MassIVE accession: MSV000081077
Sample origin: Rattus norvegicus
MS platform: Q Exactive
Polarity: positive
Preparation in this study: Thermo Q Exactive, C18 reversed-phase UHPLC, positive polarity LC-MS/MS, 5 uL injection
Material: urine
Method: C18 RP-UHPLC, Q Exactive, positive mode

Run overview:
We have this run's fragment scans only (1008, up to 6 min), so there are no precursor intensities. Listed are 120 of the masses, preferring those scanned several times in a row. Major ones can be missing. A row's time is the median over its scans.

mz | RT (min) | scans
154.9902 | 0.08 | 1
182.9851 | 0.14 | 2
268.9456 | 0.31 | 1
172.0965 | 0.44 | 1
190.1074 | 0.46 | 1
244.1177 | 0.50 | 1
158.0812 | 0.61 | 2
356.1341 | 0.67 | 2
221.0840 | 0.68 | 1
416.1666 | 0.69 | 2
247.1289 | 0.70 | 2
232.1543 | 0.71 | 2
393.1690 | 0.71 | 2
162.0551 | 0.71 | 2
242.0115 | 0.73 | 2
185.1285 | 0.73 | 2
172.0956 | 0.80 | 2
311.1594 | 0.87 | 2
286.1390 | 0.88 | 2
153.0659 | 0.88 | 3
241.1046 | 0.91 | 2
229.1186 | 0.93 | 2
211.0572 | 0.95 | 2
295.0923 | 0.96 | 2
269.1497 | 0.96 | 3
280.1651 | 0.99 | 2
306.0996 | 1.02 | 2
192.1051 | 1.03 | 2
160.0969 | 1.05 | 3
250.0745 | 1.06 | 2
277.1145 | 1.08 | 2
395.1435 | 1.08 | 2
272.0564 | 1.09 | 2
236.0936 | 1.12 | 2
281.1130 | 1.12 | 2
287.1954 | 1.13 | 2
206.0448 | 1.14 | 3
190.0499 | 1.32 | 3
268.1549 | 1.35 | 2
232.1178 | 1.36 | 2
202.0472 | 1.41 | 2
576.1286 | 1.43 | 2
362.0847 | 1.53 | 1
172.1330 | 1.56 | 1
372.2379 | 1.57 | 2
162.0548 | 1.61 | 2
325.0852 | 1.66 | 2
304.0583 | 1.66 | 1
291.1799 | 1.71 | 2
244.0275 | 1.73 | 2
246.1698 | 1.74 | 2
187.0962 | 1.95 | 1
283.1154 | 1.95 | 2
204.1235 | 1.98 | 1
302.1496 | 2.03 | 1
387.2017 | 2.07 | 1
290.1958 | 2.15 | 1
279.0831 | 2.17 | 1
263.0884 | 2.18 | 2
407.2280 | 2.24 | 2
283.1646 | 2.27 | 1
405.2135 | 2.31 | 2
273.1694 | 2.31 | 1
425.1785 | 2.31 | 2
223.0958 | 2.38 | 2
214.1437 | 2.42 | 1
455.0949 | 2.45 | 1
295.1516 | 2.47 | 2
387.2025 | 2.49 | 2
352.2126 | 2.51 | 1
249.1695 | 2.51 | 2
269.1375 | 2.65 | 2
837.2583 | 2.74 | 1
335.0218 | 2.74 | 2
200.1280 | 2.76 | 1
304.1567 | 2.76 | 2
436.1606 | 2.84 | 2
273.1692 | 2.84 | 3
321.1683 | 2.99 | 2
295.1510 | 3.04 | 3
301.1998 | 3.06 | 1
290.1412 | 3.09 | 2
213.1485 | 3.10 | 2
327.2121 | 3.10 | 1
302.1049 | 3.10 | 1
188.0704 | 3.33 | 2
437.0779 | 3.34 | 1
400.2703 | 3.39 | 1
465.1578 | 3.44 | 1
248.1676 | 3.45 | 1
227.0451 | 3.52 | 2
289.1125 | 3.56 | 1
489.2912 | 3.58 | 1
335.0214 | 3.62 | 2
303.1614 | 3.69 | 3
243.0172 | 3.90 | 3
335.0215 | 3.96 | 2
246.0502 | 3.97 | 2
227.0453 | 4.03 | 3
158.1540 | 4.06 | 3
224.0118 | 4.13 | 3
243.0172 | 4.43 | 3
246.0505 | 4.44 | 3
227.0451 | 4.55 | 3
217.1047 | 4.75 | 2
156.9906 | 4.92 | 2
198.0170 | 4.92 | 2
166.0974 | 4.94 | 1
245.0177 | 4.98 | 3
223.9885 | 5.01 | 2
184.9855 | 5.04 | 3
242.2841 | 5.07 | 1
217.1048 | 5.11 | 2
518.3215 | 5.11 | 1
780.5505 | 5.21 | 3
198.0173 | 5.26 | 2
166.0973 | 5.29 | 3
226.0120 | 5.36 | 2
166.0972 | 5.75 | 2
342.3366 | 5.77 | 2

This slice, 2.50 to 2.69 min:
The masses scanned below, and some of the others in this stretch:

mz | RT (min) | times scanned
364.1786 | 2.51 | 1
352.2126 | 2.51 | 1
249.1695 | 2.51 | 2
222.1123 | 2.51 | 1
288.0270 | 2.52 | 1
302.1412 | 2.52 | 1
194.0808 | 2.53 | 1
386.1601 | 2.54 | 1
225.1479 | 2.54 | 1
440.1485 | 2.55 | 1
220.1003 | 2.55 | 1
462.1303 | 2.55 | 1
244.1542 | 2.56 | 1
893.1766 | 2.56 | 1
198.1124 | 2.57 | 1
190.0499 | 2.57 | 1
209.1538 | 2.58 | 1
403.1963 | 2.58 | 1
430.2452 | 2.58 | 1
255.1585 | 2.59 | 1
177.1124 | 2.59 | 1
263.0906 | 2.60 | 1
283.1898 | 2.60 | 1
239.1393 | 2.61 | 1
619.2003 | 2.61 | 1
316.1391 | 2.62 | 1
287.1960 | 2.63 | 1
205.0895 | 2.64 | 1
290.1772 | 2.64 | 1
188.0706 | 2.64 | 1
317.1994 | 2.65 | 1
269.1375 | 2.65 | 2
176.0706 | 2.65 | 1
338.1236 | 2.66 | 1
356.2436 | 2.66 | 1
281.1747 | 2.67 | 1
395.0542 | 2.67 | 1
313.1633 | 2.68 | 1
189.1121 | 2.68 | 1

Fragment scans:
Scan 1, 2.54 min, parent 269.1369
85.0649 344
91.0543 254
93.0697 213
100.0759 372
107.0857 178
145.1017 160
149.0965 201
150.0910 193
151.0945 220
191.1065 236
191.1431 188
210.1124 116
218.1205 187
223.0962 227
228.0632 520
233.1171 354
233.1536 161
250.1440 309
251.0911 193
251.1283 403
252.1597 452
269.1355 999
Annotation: Losses from the precursor: C2H6O to 223.0962. Low-mass fragments fit 149.0965 C10H13O+, 145.1017 C11H13+, 107.0857 C8H11+, 100.0759 C5H10NO+, 93.0697 C7H9+, 91.0543 C7H7+, 85.0649 C5H9O+. Formula: undetermined. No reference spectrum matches.

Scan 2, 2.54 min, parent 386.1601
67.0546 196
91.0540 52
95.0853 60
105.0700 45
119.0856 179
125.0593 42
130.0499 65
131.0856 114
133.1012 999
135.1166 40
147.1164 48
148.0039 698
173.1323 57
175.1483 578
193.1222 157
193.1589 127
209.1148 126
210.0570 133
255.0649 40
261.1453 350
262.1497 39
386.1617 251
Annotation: Likely formula C16H29NO6S ([M+Na]+, ion C16H29NNaO6S+). A better scan would help confirm this.
Peaks: 67.0546: C5H7+; 91.0540: C7H7+; 95.0853: C7H11+; 105.0700: C8H9+; 119.0856: C9H11+; 125.0593: C7H9O2+; 130.0499: C5H8NO3+; 131.0856: C10H11+; 133.1012: C10H13+; 135.1166: C10H15+; 147.1164: C11H15+; 173.1323: C13H17+; 175.1483: C13H19+; 193.1222: C12H17O2+; 193.1589: C13H21O+; 209.1148: C10H18NaO3+; 261.1453: C14H22NaO3+; 386.1617: C16H29NNaO6S+ precursor

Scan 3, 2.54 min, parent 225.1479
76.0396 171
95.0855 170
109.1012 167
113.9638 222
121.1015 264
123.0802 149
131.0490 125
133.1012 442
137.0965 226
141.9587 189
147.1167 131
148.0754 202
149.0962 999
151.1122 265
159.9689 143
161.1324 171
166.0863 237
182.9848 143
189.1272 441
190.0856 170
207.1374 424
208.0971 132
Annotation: Ion formula C13H21O3+; adduct and structure open.
Peaks: 95.0855: C7H11+; 109.1012: C8H13+; 121.1015: C9H13+; 123.0802: C8H11O+; 133.1012: C10H13+ (loss of C3H8O3); 137.0965: C9H13O+ (loss of C4H8O2); 147.1167: C11H15+ (loss of C2H6O3); 149.0962: C10H13O+ (loss of C3H8O2); 151.1122: C10H15O+ (loss of C3H6O2); 161.1324: C12H17+ (loss of CH2O2 + H2O); 189.1272: C13H17O+ (loss of 2 H2O); 207.1374: C13H19O2+ (loss of H2O)

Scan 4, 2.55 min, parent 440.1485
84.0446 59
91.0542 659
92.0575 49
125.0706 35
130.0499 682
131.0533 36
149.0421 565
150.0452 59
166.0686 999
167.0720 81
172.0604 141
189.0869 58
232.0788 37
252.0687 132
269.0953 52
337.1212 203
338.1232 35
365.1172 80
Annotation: Likely formula C19H25N3O7S ([M+H]+, ion C19H26N3O7S+). Class: Carboxylic acids and derivatives.
Structure candidates for C19H25N3O7S [M+H]+, most likely first: CC(=O)NC(CCC(=O)NC(CSCc1ccccc1)C(=O)NCC(=O)O)C(=O)O (in silico), p=0.22; other, p=0.78
Peaks: 84.0446: C4H6NO+; 91.0542: C7H7+; 130.0499: C5H8NO3+; 149.0421: C9H9S+; 166.0686: C9H12NS+; 172.0604: C7H10NO4+; 189.0869: C7H13N2O4+; 252.0687: C12H14NO3S+; 269.0953: C12H17N2O3S+; 337.1212: C16H21N2O4S+; 365.1172: C17H21N2O5S+ (loss of C2H5NO2)

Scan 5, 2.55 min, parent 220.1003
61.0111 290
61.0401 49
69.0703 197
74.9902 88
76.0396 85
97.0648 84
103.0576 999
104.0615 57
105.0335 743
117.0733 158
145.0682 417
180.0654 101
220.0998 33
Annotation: Ion formula C9H18NO3S+; adduct and structure open. Class: Carboxylic acids and derivatives.
Peaks: 61.0111: C2H5S+; 69.0703: C5H9+; 74.9902: C2H3OS+; 76.0396: C2H6NO2+; 97.0648: C6H9O+; 103.0576: C5H11S+; 105.0335: C7H5O+; 117.0733: C6H13S+; 145.0682: C7H13OS+ (loss of C2H5NO2); 220.0998: C9H18NO3S+ precursor

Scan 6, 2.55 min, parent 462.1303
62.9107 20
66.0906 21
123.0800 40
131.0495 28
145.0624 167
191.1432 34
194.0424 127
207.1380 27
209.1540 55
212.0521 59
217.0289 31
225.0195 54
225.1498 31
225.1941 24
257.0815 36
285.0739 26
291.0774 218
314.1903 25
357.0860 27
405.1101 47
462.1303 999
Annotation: Appears at about the same time as scan 4, and the two masses fit one molecule, C19H25N3O7S, as [M+H]+ there and [M+Na]+ here. That would make the ion C19H25N3NaO7S+.
Structure candidates for C19H25N3O7S [M+Na]+, most likely first: CC(=O)NC(CCC(=O)NC(CSCc1ccccc1)C(=O)NCC(=O)O)C(=O)O (in silico), p=0.20; other, p=0.80
Peaks: 123.0800: C8H11O+; 131.0495: C9H7O+; 145.0624: C8H10NaO+; 191.1432: C13H19O+; 194.0424: C7H9NNaO4+; 207.1380: C13H19O2+; 209.1540: C13H21O2+; 225.0195: C8H10NaO4S+; 225.1498: C14H20NNa+•; 462.1303: C19H25N3NaO7S+ precursor

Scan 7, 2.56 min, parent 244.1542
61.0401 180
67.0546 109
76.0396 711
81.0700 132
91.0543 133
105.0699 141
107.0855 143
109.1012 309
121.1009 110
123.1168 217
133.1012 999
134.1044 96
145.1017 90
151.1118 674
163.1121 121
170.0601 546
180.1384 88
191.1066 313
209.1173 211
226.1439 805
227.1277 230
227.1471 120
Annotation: Ion formula C12H22NO4+; adduct and structure open. Class: Carboxylic acids and derivatives.
Peaks: 67.0546: C5H7+; 76.0396: C2H6NO2+; 81.0700: C6H9+; 91.0543: C7H7+; 105.0699: C8H9+; 107.0855: C8H11+; 109.1012: C8H13+; 121.1009: C9H13+; 123.1168: C9H15+; 133.1012: C10H13+; 145.1017: C11H13+; 151.1118: C10H15O+ (loss of C2H7NO3); 163.1121: C11H15O+; 180.1384: C11H18NO+ (loss of CH2O2 + H2O); 191.1066: C12H15O2+ (loss of 2 H2O + NH3); 209.1173: C12H17O3+ (loss of H2O + NH3); 226.1439: C12H20NO3+ (loss of H2O); 227.1277: C12H19O4+ (loss of NH3)

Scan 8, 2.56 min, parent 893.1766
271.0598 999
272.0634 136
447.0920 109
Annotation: Ion formula C42H37O22+; adduct and structure open.
Peaks: 271.0598: C15H11O5+; 447.0920: C21H19O11+

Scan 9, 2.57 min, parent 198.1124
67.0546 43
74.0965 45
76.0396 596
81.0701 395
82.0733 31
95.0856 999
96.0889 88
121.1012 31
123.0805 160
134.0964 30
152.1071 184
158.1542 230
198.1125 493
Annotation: Likely formula C10H15NO3 ([M+H]+, ion C10H16NO3+).
Peaks: 67.0546: C5H7+; 74.0965: C4H12N+; 76.0396: C2H6NO2+; 81.0701: C6H9+; 95.0856: C7H11+; 123.0805: C8H11O+ (loss of C2H5NO2); 152.1071: C9H14NO+ (loss of CH2O2); 198.1125: C10H16NO3+ precursor

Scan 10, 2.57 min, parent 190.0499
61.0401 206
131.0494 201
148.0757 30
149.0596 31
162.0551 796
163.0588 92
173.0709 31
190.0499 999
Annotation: Likely formula C10H7NO3 ([M+H]+, ion C10H8NO3+).
Structure candidates for C10H7NO3 [M+H]+, most likely first: Kynurenic acid, O=C(O)c1cc(=O)c2ccccc2[nH]1, p=0.43; (8-hydroxyquinolin-2-yl) formate, O=COc1ccc2cccc(O)c2n1, p=0.09; 2-methoxyquinoline-5,8-dione, COc1ccc2c(n1)C(=O)C=CC2=O, p=0.05; other, p=0.43
Peaks: 131.0494: C9H7O+ (loss of CHNO2); 162.0551: C9H8NO2+ (loss of CO); 190.0499: C10H8NO3+ precursor

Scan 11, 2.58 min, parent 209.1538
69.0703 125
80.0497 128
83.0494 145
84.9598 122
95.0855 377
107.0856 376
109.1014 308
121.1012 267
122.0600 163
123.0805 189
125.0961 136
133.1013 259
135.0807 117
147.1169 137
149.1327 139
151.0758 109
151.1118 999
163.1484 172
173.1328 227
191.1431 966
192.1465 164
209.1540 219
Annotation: Ion formula C13H21O2+; adduct and structure open.
Peaks: 69.0703: C5H9+; 83.0494: C5H7O+; 95.0855: C7H11+; 107.0856: C8H11+; 109.1014: C8H13+; 121.1012: C9H13+ (loss of C4H8O2); 123.0805: C8H11O+ (loss of C5H10O); 125.0961: C8H13O+ (loss of C5H8O); 133.1013: C10H13+ (loss of C3H8O2); 135.0807: C9H11O+ (loss of C4H10O); 147.1169: C11H15+ (loss of C2H6O2); 149.1327: C11H17+ (loss of C2H4O2); 151.0758: C9H11O2+ (loss of C4H10); 151.1118: C10H15O+ (loss of C3H6O); 163.1484: C12H19+ (loss of CH2O2); 173.1328: C13H17+ (loss of 2 H2O); 191.1431: C13H19O+ (loss of H2O); 209.1540: C13H21O2+ precursor

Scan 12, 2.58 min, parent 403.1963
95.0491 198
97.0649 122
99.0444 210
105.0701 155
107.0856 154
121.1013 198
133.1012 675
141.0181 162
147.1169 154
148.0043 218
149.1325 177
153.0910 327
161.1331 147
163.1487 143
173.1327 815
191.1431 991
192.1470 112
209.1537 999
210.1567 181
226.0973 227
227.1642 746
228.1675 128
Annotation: Likely formula C19H30O9 ([M+H]+, ion C19H31O9+).
Peaks: 95.0491: C6H7O+; 97.0649: C6H9O+; 99.0444: C5H7O2+; 105.0701: C8H9+; 107.0856: C8H11+; 121.1013: C9H13+; 133.1012: C10H13+; 141.0181: C6H5O4+; 147.1169: C11H15+; 149.1325: C11H17+; 153.0910: C9H13O2+; 161.1331: C12H17+; 163.1487: C12H19+; 173.1327: C13H17+; 191.1431: C13H19O+; 209.1537: C13H21O2+; 227.1642: C13H23O3+

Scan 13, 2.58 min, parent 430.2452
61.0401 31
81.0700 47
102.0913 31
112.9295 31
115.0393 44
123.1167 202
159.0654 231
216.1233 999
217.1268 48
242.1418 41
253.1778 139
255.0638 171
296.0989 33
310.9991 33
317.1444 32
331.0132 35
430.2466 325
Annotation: [M+H]+ of C21H35NO8, probably COC(=O)CCC(=O)OCCN1C(C)(C)CC(OC(=O)CCC(=O)OC)CC1(C)C.
Structure candidates for C21H35NO8 [M+H]+, most likely first: COC(=O)CCC(=O)OCCN1C(C)(C)CC(OC(=O)CCC(=O)OC)CC1(C)C, p=0.75; other, p=0.25
Peaks: 81.0700: C6H9+; 115.0393: C5H7O3+ (*C(=O)CCC(=O)OC); 123.1167: C9H15+; 159.0654: C7H11O4+ (*CCOC(=O)CCC(=O)OC); 216.1233: C10H18NO4+; 430.2466: C21H36NO8+ precursor

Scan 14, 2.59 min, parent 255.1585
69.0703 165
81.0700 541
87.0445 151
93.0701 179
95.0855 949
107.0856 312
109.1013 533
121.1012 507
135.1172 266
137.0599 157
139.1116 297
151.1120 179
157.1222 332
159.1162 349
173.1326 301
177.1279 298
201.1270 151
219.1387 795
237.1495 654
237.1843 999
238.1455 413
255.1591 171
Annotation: Ion formula C14H23O4+; adduct and structure open.
Peaks: 69.0703: C5H9+; 81.0700: C6H9+; 87.0445: C4H7O2+; 93.0701: C7H9+; 95.0855: C7H11+; 107.0856: C8H11+; 109.1013: C8H13+; 121.1012: C9H13+; 135.1172: C10H15+; 137.0599: C8H9O2+; 139.1116: C9H15O+; 151.1120: C10H15O+; 157.1222: C9H17O2+ (loss of C5H6O2); 159.1162: C12H15+; 173.1326: C13H17+; 177.1279: C12H17O+ (loss of C2H6O3); 201.1270: C14H17O+ (loss of 3 H2O); 219.1387: C14H19O2+ (loss of 2 H2O); 237.1495: C14H21O3+ (loss of H2O); 255.1591: C14H23O4+ precursor

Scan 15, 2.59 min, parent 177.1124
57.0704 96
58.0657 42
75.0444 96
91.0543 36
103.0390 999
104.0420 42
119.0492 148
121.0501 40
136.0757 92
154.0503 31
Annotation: Likely formula C8H16O4 ([M+H]+, ion C8H17O4+).
Structure candidates for C8H16O4 [M+H]+, most likely first: butyl 2-(2-hydroxyethoxy)acetate, CCCCOC(=O)COCCO, p=0.16; (2-butoxyethoxy)acetic acid, CCCCOCCOCC(=O)O, p=0.13; methyl 2,2-diethoxypropanoate, CCOC(C)(OCC)C(=O)OC, p=0.05; other, p=0.66
Peaks: 57.0704: C4H9+; 75.0444: C3H7O2+; 103.0390: C4H7O3+ (loss of C4H10O); 121.0501: C4H9O4+ (loss of C4H8)

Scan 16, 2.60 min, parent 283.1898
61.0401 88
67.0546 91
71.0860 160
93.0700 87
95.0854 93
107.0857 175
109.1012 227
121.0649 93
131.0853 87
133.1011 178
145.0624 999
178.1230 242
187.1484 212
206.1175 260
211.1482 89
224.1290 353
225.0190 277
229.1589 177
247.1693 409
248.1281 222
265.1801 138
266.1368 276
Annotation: Best ion formula, uncertain: C16H27O4+. Much of the strong signal is not assigned to this ion.

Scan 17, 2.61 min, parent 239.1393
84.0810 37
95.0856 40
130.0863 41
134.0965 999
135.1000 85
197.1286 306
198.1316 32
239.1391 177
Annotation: Likely formula C12H18N2O3 ([M+H]+, ion C12H19N2O3+). Class: Carboxylic acids and derivatives.
Structure candidates for C12H18N2O3 [M+H]+, most likely first: CC(=O)NC(CCCCn1cccc1)C(=O)O (in silico), p=0.13; CC(=O)c1cccn1CCCCC(N)C(=O)O (in silico), p=0.06; other, p=0.81
Peaks: 130.0863: C6H12NO2+; 134.0965: C9H12N+; 197.1286: C10H17N2O2+ (loss of C2H2O); 239.1391: C12H19N2O3+ precursor

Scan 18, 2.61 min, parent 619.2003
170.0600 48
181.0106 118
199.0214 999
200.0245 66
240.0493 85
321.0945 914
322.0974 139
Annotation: Ion formula C28H36NaO14+; adduct and structure open. Class: Organooxygen compounds.
Peaks: 181.0106: C6H6NaO5+; 199.0214: C6H8NaO6+; 321.0945: C14H18NaO7+

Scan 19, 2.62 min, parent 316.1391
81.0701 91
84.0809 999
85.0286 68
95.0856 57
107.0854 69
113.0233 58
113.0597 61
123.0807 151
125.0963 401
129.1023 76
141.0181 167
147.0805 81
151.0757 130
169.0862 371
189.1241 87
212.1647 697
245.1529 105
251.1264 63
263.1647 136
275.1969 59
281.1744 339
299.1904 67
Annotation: Ion formula C14H22NO7+; adduct and structure open. Class: Organooxygen compounds.
Peaks: 81.0701: C6H9+; 85.0286: C4H5O2+; 95.0856: C7H11+; 107.0854: C8H11+; 113.0233: C5H5O3+; 113.0597: C6H9O2+; 123.0807: C8H11O+; 125.0963: C8H13O+; 141.0181: C6H5O4+; 147.0805: C10H11O+; 151.0757: C9H11O2+; 169.0862: C9H13O3+

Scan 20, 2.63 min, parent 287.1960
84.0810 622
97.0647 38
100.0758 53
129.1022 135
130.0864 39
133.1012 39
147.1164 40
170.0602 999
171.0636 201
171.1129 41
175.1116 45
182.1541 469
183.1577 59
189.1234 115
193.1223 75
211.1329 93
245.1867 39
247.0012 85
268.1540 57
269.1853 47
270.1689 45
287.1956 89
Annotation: Likely formula C14H26N2O4 ([M+H]+, ion C14H27N2O4+). Class: Carboxylic acids and derivatives.
Structure candidates for C14H26N2O4 [M+H]+, most likely first: CCCCCC(=O)NCCCCC(NC(C)=O)C(=O)O (in silico), p=0.17; other, p=0.83
Peaks: 84.0810: C5H10N+; 100.0758: C5H10NO+; 129.1022: C6H13N2O+; 147.1164: C11H15+; 171.1129: C8H15N2O2+; 175.1116: C12H15O+; 182.1541: C11H20NO+; 189.1234: C8H17N2O3+ (loss of C6H10O); 193.1223: C12H17O2+; 211.1329: C12H19O3+ (loss of C2H8N2O); 269.1853: C14H25N2O3+ (loss of H2O); 270.1689: C14H24NO4+ (loss of NH3); 287.1956: C14H27N2O4+ precursor

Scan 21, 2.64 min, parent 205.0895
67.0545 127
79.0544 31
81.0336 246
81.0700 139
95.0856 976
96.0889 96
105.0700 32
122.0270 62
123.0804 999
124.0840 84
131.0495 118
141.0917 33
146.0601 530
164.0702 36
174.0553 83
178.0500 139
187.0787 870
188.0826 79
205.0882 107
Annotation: Best ion formula, uncertain: C9H17O3S+. This spectrum alone may not be enough to confirm it.
Peaks: 67.0545: C5H7+; 81.0336: C5H5O+; 81.0700: C6H9+; 95.0856: C7H11+; 123.0804: C8H11O+; 187.0787: C9H15O2S+ (loss of H2O); 205.0882: C9H17O3S+ precursor

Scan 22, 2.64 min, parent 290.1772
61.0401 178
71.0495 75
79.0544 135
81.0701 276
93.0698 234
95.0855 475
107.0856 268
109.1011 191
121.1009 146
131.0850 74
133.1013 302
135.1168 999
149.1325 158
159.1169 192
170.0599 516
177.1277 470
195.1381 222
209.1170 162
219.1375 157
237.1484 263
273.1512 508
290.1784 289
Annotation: Losses from the precursor: NH3 to 273.1512. Low-mass fragments fit 109.1011 C8H13+, 95.0855 C7H11+, 81.0701 C6H9+, 79.0544 C6H7+, 71.0495 C4H7O+. Formula: undetermined. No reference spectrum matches.

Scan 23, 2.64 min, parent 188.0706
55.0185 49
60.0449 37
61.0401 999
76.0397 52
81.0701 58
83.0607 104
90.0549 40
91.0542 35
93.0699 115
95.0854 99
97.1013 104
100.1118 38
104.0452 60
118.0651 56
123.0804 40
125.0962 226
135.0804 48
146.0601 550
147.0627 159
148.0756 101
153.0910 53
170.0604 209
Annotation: Best ion formula, uncertain: C11H10NO2+. Much of the strong signal is not assigned to this ion.

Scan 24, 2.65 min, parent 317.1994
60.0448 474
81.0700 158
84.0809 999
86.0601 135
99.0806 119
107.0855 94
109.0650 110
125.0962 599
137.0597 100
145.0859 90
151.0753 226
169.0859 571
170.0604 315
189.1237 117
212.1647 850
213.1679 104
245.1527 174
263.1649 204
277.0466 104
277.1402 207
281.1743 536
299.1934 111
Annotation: Low-mass fragments fit 125.0962 C8H13O+, 109.0650 C7H9O+, 107.0855 C8H11+, 99.0806 C6H11O+, 86.0601 C4H8NO+, 84.0809 C5H10N+, 81.0700 C6H9+, 60.0448 C2H6NO+. Formula: undetermined. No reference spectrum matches.

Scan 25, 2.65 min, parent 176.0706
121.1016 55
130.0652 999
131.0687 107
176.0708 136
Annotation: [M+H]+ of C10H9NO2, probably Indole-3-acetic acid, O=C(O)Cc1c[nH]c2ccccc12. Class: Indoles and derivatives.
Structure candidates for C10H9NO2 [M+H]+, most likely first: Indole-3-acetic acid, O=C(O)Cc1c[nH]c2ccccc12, p=0.76; other, p=0.24
Peaks: 130.0652: C9H8N+ indolylmethyl (quinolinium); 176.0708: C10H10NO2+ precursor

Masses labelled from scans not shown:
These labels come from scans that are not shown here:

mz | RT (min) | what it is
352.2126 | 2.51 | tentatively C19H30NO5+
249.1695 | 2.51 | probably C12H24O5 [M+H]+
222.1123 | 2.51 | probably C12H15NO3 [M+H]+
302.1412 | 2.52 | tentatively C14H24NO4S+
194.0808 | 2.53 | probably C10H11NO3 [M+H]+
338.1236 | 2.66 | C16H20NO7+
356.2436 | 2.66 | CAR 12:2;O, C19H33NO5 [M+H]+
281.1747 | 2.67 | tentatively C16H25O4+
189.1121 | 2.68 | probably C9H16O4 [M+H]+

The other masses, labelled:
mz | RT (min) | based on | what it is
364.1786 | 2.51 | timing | probably [M+H]+ of the molecule that gives 386.1601 (C16H29NO6S)
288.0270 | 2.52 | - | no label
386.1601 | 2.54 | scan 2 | probably C16H29NO6S [M+Na]+
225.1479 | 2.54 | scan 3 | C13H21O3+
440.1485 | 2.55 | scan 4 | probably C19H25N3O7S [M+H]+
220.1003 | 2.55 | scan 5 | C9H18NO3S+
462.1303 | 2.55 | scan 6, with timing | probably [M+Na]+ of the molecule that gives 440.1485 (C19H25N3O7S)
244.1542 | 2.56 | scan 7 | C12H22NO4+
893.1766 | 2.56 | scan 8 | C42H37O22+
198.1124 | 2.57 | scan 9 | probably C10H15NO3 [M+H]+
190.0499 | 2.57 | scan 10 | probably C10H7NO3 [M+H]+
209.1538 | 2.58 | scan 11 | C13H21O2+
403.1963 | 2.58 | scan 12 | probably C19H30O9 [M+H]+
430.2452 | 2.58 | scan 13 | likely COC(=O)CCC(=O)OCCN1C(C)(C)CC(OC(=O)CCC(=O)OC)CC1(C)C, C21H35NO8 [M+H]+, usually a lab contaminant
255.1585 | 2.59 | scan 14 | C14H23O4+
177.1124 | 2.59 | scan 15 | probably C8H16O4 [M+H]+
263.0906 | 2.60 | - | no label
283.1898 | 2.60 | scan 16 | tentatively C16H27O4+ (the spectrum may be mixed)
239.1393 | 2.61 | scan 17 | probably C12H18N2O3 [M+H]+
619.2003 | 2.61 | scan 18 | C28H36NaO14+
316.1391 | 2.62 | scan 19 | C14H22NO7+
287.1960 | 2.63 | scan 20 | probably C14H26N2O4 [M+H]+
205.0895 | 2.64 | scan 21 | tentatively C9H17O3S+
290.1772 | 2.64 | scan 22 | no label
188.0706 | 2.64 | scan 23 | tentatively C11H10NO2+ (the spectrum may be mixed)
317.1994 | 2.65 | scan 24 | no label
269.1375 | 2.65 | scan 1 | no label
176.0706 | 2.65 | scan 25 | likely Indole-3-acetic acid, C10H9NO2 [M+H]+
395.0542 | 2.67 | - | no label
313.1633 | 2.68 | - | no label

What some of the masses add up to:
- At 2.54 min, 2 masses probably come from one molecule, C16H29NO6S: 386.1601 [M+Na]+ and 364.1786 [M+H]+.
- At 2.55 min, 2 masses probably come from one molecule, C19H25N3O7S: 440.1485 [M+H]+ and 462.1303 [M+Na]+.